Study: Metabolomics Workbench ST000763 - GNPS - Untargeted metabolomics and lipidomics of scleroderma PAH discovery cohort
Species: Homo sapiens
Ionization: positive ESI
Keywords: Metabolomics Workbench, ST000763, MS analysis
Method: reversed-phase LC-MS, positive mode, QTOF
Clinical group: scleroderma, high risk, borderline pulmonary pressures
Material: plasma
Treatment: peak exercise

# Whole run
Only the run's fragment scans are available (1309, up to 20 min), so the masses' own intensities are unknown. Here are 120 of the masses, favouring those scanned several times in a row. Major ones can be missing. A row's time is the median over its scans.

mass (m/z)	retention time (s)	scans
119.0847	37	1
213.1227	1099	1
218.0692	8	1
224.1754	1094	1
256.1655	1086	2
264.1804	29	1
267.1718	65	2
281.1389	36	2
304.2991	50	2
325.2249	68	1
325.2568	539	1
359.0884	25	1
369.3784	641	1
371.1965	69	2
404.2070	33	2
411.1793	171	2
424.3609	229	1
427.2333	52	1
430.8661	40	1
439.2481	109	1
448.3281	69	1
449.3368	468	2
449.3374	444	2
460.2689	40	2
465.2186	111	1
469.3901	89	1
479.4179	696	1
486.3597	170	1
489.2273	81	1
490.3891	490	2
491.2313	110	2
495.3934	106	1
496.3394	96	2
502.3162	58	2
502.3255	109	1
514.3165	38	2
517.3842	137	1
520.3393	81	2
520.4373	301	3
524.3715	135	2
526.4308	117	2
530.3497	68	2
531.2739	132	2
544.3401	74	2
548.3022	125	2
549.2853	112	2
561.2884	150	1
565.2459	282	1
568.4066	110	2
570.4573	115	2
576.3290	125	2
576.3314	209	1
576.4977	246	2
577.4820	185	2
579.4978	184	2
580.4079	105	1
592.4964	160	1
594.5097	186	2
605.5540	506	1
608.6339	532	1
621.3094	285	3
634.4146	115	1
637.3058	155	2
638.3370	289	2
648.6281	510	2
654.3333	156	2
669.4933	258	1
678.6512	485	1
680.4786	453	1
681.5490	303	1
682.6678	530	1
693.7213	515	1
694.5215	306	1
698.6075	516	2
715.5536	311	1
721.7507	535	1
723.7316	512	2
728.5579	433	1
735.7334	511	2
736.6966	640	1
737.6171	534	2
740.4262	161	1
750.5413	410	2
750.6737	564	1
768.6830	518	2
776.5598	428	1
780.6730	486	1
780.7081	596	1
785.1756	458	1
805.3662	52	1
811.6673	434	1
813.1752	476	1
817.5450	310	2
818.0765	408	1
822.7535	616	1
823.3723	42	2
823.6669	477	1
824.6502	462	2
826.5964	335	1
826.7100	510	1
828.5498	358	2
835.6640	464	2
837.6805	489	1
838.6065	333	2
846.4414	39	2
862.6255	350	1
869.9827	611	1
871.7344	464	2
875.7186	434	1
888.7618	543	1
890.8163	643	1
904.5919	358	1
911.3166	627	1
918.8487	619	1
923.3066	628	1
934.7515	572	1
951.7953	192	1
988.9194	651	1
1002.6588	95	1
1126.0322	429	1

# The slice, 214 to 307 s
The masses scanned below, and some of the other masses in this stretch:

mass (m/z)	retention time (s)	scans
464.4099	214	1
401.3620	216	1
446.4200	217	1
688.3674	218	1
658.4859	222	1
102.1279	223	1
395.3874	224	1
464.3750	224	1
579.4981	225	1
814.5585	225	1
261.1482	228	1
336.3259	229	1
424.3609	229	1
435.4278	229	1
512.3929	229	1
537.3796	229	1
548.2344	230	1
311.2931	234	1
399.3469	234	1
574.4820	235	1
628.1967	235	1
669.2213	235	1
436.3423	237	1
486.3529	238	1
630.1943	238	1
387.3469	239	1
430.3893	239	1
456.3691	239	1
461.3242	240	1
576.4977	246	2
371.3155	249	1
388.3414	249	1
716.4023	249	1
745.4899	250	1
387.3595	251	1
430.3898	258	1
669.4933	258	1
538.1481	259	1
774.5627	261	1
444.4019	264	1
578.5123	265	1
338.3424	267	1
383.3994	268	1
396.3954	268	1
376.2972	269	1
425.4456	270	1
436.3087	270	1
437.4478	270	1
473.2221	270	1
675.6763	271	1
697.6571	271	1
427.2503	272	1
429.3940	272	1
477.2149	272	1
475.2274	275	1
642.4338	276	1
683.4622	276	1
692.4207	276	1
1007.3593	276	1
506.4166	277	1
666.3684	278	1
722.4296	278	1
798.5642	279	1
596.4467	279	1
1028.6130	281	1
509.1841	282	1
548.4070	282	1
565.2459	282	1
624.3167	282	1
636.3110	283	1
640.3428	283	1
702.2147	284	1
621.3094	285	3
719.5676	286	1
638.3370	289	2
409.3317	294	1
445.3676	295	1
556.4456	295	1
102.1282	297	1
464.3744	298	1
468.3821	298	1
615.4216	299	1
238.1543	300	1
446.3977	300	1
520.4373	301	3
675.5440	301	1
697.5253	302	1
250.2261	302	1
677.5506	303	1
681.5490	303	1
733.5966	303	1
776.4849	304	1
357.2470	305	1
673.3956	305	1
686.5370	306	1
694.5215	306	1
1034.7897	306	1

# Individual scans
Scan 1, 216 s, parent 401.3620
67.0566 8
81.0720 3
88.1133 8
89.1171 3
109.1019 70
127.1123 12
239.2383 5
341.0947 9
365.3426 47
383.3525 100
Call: Ion C24H49O4+, likely [M+H]+ of C24H48O4; structure open. Class: Fatty Acyls.
Fragment ions: 109.1019 C8H13+; 127.1123 C8H15O+; 239.2383 C16H31O+; 365.3426 C24H45O2+; 383.3525 C24H47O3+

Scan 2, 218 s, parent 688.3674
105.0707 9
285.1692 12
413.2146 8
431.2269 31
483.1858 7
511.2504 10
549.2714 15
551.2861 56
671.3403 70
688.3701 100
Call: Ranked ion formulas (unconfirmed): C35H55NNaO11+, score 0.32. Mass differences fit NH3 to 671.3403. Fragments with one fitting formula: 105.0707 C8H9+.

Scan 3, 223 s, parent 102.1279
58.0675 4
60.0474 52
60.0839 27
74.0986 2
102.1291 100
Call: Best ion formula, uncertain: C6H16N+.

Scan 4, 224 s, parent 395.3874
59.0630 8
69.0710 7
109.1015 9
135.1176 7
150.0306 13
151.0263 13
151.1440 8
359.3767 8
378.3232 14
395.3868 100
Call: Ion formula C26H51O2+; adduct and structure open. A better scan would help confirm this.

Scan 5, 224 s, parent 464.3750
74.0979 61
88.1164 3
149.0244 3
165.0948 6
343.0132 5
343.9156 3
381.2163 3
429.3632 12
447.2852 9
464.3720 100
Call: Best ion formula, uncertain: C28H50NO4+. A better scan would help confirm this.

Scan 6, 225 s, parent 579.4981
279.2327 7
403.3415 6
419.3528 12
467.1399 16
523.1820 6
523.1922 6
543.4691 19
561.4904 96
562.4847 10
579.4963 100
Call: Ion formula C36H67O5+; adduct and structure open.
Fragment ions: 279.2327 C18H31O2+; 403.3415 C23H47O5+; 419.3528 C27H47O3+; 561.4904 C36H65O4+; 579.4963 C36H67O5+ precursor

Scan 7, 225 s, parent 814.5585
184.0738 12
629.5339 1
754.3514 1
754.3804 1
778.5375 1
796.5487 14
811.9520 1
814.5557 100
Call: Best ion formula, uncertain: C44H81NO10P+. Class: Glycerophospholipids.
Fragment ions: 184.0738 C5H15NO4P+; 629.5339 C37H73O7+; 778.5375 C44H77NO8P+; 796.5487 C44H79NO9P+; 814.5557 C44H81NO10P+ precursor

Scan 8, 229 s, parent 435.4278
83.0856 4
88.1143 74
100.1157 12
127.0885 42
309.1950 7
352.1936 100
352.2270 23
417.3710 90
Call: Best ion formula, uncertain: C28H55N2O+. A better scan would help confirm this.

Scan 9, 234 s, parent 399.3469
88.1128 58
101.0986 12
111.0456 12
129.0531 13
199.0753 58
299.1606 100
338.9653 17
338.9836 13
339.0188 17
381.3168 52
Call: Best ion formula, uncertain: C24H47O4+. This ion alone may not settle the call.

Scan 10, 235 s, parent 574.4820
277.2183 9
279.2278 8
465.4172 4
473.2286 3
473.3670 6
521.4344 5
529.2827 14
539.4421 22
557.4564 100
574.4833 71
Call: Ion formula C36H64NO4+; adduct and structure open.
Fragment ions: 277.2183 C18H29O2+; 521.4344 C36H57O2+; 557.4564 C36H61O4+; 574.4833 C36H64NO4+ precursor

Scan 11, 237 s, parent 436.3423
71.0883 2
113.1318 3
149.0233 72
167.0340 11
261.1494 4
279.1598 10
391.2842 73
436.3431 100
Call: Ion C26H46NO4+, likely [M+NH4]+ of C26H42O4; structure open. Class: Benzene and substituted derivatives.
Fragment ions: 149.0233 C8H5O3+; 167.0340 C8H7O4+; 279.1598 C16H23O4+; 391.2842 C24H39O4+; 436.3431 C26H46NO4+ precursor

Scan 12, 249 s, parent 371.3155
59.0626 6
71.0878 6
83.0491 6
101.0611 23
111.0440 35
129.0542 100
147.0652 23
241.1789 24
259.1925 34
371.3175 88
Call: Neutral formula C22H42O4 ([M+H]+); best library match Di(2-ethylhexyl) adipate, SMILES C(CC)CC(CC)COC(=O)CCCCC(=O)OCC(CC)CCCC. Belongs to Lipids and lipid-like molecules / Fatty Acyls.
Fragment ions: 83.0491 C5H7O+; 111.0440 C6H7O2+; 129.0542 C6H9O3+; 147.0652 C6H11O4+; 241.1789 C14H25O3+ from *C(=O)CCCCC(=O)OCC(CC)CCCC; 259.1925 C14H27O4+ from *OC(=O)CCCCC(=O)OCC(CC)CCCC; 371.3175 C22H43O4+ precursor

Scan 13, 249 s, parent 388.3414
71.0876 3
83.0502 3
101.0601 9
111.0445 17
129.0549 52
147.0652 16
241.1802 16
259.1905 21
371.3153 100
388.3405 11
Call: Ion formula C22H46NO4+; adduct and structure open. Class: Fatty Acyls.
Fragment ions: 101.0601 C5H9O2+; 111.0445 C6H7O2+; 129.0549 C6H9O3+; 147.0652 C6H11O4+; 259.1905 C14H27O4+; 371.3153 C22H43O4+; 388.3405 C22H46NO4+ precursor

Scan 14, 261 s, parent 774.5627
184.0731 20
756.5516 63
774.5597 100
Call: Probably PC 34:2;O, C42H80NO9P, as [M+H]+. A better scan would help confirm this.
Fragment ions: 184.0731 C5H15NO4P+; 756.5516 C42H79NO8P+; 774.5597 C42H81NO9P+ precursor

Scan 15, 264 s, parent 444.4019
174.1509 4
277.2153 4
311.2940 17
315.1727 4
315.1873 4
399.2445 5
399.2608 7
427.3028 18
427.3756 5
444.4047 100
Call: Best ion formula, uncertain: C26H54NO4+. A better scan would help confirm this.

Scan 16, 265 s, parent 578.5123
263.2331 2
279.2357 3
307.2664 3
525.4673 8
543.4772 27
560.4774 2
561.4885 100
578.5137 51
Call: Ion C36H68NO4+, likely [M+NH4]+ of C36H64O4; structure open. Class: Fatty Acyls.
Fragment ions: 525.4673 C36H61O2+; 543.4772 C36H63O3+; 561.4885 C36H65O4+; 578.5137 C36H68NO4+ precursor

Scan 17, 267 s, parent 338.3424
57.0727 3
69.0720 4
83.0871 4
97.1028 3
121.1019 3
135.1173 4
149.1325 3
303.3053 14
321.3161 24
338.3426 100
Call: Ion formula C22H44NO+; adduct and structure open. Class: Fatty Acyls.
Fragment ions: 121.1019 C9H13+; 135.1173 C10H15+; 149.1325 C11H17+; 303.3053 C22H39+; 321.3161 C22H41O+; 338.3426 C22H44NO+ precursor

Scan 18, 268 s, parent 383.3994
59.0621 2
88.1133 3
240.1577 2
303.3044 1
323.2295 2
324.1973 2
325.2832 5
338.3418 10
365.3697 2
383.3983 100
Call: Best ion formula, uncertain: C24H51N2O+.

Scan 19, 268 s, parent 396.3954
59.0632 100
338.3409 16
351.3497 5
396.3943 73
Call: Best ion formula, uncertain: C24H50N3O+. This ion alone may not settle the call. Some main peaks are unassigned, so the spectrum may be mixed.

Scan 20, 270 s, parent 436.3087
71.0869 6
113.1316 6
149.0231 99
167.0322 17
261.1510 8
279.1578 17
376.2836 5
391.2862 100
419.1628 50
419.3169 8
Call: Mass differences fit CH3NO to 391.2862. Fragments with one fitting formula: 113.1316 C8H17+.

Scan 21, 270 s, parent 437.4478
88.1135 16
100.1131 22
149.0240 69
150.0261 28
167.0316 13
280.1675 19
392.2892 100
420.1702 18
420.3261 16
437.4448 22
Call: Best ion formula, uncertain: C28H57N2O+. A better scan would help confirm this.

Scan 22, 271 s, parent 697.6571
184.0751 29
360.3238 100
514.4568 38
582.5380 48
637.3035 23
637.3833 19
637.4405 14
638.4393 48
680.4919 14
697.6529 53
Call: Ion formula C44H86N2NaO2+; adduct and structure open. A better scan would help confirm this.
Fragment ions: 360.3238 C22H43NNaO+; 514.4568 C32H61NNaO2+; 697.6529 C44H86N2NaO2+ precursor

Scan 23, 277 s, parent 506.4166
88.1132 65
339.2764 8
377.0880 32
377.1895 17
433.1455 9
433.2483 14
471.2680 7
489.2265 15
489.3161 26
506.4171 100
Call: Fragments with one fitting formula: 88.1132 C5H14N+.

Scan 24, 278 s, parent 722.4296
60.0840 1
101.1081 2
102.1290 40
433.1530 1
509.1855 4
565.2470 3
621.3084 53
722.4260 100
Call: Ranked ion formulas (unconfirmed): C35H64NO14+, score 0.22. Fragments with one fitting formula: 102.1290 C6H16N+.

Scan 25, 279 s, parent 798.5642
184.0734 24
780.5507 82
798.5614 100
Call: Ion C44H81NO9P+, likely [M+H]+ of C44H80NO9P; structure open. Class: Glycerophospholipids.
Fragment ions: 184.0734 C5H15NO4P+; 780.5507 C44H79NO8P+; 798.5614 C44H81NO9P+ precursor

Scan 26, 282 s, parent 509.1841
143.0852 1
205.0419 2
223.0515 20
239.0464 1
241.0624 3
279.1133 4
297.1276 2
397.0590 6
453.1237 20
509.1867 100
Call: Likely metal adduct ion.

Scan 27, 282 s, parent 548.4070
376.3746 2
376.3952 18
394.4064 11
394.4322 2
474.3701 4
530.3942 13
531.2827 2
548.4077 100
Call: Ranked ion formulas (unconfirmed): C31H54N3O5+, score 0.24; C34H55NNaO3+, score 0.08.

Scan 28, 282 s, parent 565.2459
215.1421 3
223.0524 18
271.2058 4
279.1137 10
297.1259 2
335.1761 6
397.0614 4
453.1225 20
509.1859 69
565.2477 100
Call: Best ion formula, uncertain: C29H43O7P2+.
Fragment ions: 223.0524 C11H12O3P+; 271.2058 C19H27O+; 397.0614 C17H19O7P2+; 453.1225 C21H27O7P2+; 509.1859 C25H35O7P2+; 565.2477 C29H43O7P2+ precursor

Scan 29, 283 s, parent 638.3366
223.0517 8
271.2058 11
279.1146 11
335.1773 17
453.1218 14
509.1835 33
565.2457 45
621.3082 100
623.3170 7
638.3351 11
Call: Best ion formula, uncertain: C33H54NO7P2+.
Chance of each structure for C33H50O7P2 [M+NH4]+: CC(C)(C)c1ccc(OP2OCC3(CO2)COP(=O)(Oc2ccc(C(C)(C)C)cc2C(C)(C)C)OC3)c(C(C)(C)C)c1, p=0.39; something else, p=0.61
Fragment ions: 223.0517 C11H12O3P+; 271.2058 C19H27O+; 453.1218 C21H27O7P2+; 509.1835 C25H35O7P2+; 565.2457 C29H43O7P2+; 621.3082 C33H51O7P2+; 638.3351 C33H54NO7P2+ precursor

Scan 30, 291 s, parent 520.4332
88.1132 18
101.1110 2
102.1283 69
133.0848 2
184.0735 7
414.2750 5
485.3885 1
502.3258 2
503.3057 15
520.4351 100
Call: Ranked ion formulas (unconfirmed): C32H58NO4+, score 0.17. Fragments with one fitting formula: 102.1283 C6H16N+, 88.1132 C5H14N+.

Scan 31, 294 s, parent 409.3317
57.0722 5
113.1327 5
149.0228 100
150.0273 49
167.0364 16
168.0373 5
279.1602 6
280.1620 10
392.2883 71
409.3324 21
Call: Best ion formula, uncertain: C25H45O4+. A better scan would help confirm this.

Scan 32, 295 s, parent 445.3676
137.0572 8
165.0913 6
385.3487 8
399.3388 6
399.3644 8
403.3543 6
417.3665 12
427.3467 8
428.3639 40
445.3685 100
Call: Best ion formula, uncertain: C29H49O3+.
Fragment ions: 165.0913 C10H13O2+; 385.3487 C27H45O+; 399.3644 C28H47O+; 428.3639 C29H48O2+•; 445.3685 C29H49O3+ precursor

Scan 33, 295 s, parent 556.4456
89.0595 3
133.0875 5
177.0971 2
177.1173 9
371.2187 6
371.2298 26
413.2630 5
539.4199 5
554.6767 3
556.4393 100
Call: Tentatively Octaethylene glycol monododecyl ether, CCCCCCCCCCCCOCCOCCOCCOCCOCCOCCOCCOCCO or a related isomer (C28H58O9, [M+NH4]+). Class: Organooxygen compounds.
Chance of each structure for C28H58O9 [M+NH4]+: Octaethylene glycol monododecyl ether, CCCCCCCCCCCCOCCOCCOCCOCCOCCOCCOCCOCCO, p=0.40; something else, p=0.60
Fragment ions: 89.0595 C4H9O2+; 371.2298 C16H35O9+; 539.4199 C28H59O9+; 556.4393 C28H62NO9+ precursor

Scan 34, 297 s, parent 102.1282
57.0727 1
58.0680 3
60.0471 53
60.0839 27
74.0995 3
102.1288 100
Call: Best ion formula, uncertain: C6H16N+.

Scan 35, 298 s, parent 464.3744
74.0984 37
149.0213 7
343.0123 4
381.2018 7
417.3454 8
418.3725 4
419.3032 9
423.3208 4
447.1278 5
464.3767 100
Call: Best ion formula, uncertain: C28H50NO4+. A better scan would help confirm this.

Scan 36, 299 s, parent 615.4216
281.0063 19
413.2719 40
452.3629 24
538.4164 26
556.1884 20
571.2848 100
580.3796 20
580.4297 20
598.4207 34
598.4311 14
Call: Ion formula C35H60NaO7+; adduct and structure open. This ion alone may not settle the call.

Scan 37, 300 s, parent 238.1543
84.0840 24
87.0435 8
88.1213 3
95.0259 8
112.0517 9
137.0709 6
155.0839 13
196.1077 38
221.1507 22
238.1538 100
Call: Best ion formula, uncertain: C12H20N3O2+. A better scan would help confirm this.

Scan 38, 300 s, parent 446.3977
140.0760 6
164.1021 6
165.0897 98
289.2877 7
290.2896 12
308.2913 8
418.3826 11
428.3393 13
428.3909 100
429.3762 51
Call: Best ion formula, uncertain: C29H52NO2+. This ion alone may not settle the call.
Fragment ions: 289.2877 C21H37+; 418.3826 C28H50O2+•; 428.3909 C29H50NO+; 429.3762 C29H49O2+

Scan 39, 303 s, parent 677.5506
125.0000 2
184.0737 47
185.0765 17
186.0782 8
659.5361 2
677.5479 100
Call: Probably SM 32:1;O2, C37H75N2O6P, as [M+H]+. What was isolated is the M+2 isotope of that ion.

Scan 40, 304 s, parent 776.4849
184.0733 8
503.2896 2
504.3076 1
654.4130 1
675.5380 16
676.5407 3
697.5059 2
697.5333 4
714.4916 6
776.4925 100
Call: Best ion formula, uncertain: C43H71NO9P+.

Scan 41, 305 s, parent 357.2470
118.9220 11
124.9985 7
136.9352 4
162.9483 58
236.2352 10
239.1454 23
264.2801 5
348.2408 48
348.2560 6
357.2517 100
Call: Unknown.

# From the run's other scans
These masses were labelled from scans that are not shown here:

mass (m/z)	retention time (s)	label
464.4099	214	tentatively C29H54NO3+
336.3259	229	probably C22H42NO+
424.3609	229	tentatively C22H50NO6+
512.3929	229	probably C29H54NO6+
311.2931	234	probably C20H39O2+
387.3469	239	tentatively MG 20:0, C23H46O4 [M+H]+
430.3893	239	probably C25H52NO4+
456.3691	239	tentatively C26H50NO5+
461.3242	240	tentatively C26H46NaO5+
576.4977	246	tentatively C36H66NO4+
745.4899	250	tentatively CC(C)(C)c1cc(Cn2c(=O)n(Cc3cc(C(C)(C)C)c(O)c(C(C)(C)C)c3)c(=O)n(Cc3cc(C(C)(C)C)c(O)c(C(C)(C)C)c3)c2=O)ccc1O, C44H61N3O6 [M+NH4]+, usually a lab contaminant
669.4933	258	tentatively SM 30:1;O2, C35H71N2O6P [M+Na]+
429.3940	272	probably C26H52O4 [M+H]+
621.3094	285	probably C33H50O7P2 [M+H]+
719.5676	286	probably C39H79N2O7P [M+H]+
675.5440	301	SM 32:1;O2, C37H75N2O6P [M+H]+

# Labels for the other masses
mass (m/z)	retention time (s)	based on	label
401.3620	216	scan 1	probably C24H48O4 [M+H]+
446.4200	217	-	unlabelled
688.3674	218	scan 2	unlabelled
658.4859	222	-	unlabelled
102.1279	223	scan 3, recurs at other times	tentatively C6H16N+ (perhaps background, or a peak's tail)
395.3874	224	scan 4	probably C26H51O2+
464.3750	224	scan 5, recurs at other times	tentatively C28H50NO4+ (perhaps background, or a peak's tail)
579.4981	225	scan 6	C36H67O5+
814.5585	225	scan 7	tentatively C44H81NO10P+
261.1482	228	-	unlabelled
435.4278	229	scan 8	tentatively C28H55N2O+
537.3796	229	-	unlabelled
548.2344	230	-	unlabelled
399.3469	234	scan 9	tentatively C24H47O4+
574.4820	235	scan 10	C36H64NO4+
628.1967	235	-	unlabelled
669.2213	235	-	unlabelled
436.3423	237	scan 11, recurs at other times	probably C26H42O4 [M+NH4]+ (perhaps background, or a peak's tail)
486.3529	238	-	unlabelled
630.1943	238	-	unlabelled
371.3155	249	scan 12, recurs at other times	putatively Di(2-ethylhexyl) adipate, C22H42O4 [M+H]+, usually a lab contaminant (perhaps background, or a peak's tail)
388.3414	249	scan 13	C22H46NO4+
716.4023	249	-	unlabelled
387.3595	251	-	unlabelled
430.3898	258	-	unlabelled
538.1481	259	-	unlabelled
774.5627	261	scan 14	likely PC 34:2;O, C42H80NO9P [M+H]+
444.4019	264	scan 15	tentatively C26H54NO4+
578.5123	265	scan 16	probably C36H64O4 [M+NH4]+
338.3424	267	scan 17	C22H44NO+
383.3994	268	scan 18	tentatively C24H51N2O+
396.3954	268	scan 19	tentatively C24H50N3O+ (the spectrum may be mixed)
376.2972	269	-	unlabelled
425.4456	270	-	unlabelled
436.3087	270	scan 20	unlabelled
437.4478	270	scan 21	tentatively C28H57N2O+
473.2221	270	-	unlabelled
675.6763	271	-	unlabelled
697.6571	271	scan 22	probably C44H86N2NaO2+
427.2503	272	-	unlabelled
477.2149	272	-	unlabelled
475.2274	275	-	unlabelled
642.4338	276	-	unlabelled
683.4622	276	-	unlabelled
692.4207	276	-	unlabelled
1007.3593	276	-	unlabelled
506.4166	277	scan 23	unlabelled
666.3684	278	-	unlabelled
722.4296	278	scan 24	unlabelled
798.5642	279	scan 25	probably C44H80NO9P [M+H]+
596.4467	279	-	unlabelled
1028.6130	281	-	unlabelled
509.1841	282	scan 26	probably a metal adduct ion
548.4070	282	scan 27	unlabelled
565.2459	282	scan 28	tentatively C29H43O7P2+
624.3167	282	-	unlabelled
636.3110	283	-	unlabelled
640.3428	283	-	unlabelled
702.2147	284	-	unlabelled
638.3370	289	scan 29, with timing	probably [M+NH4]+ of the molecule that gives 621.3094 (C33H50O7P2)
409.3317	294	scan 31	tentatively C25H45O4+
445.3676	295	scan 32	tentatively C29H49O3+
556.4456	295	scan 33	tentatively Octaethylene glycol monododecyl ether or an isomer, C28H58O9 [M+NH4]+, usually a lab contaminant
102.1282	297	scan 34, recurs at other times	tentatively C6H16N+ (perhaps background, or a peak's tail)
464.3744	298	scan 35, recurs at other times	tentatively C28H50NO4+ (perhaps background, or a peak's tail)
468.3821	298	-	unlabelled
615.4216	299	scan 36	probably C35H60NaO7+
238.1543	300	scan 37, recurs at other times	tentatively C12H20N3O2+ (perhaps background, or a peak's tail)
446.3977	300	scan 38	tentatively C29H52NO2+
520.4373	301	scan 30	unlabelled
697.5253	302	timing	probably [M+Na]+ of the molecule that gives 675.5440 (SM 32:1;O2)
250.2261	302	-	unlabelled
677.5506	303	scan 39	perhaps an isotope peak of C37H76N2O6P+
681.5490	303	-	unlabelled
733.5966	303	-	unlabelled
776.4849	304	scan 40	tentatively C43H71NO9P+
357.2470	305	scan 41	unlabelled
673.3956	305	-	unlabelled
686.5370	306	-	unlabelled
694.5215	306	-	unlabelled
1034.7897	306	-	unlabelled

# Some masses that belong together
- At 285 s, 2 masses probably come from one molecule, C33H50O7P2: 621.3094 [M+H]+ and 638.3370 [M+NH4]+.
- At 301 s, 2 masses probably come from one molecule, SM 32:1;O2 (C37H75N2O6P): 675.5440 [M+H]+ and 697.5253 [M+Na]+.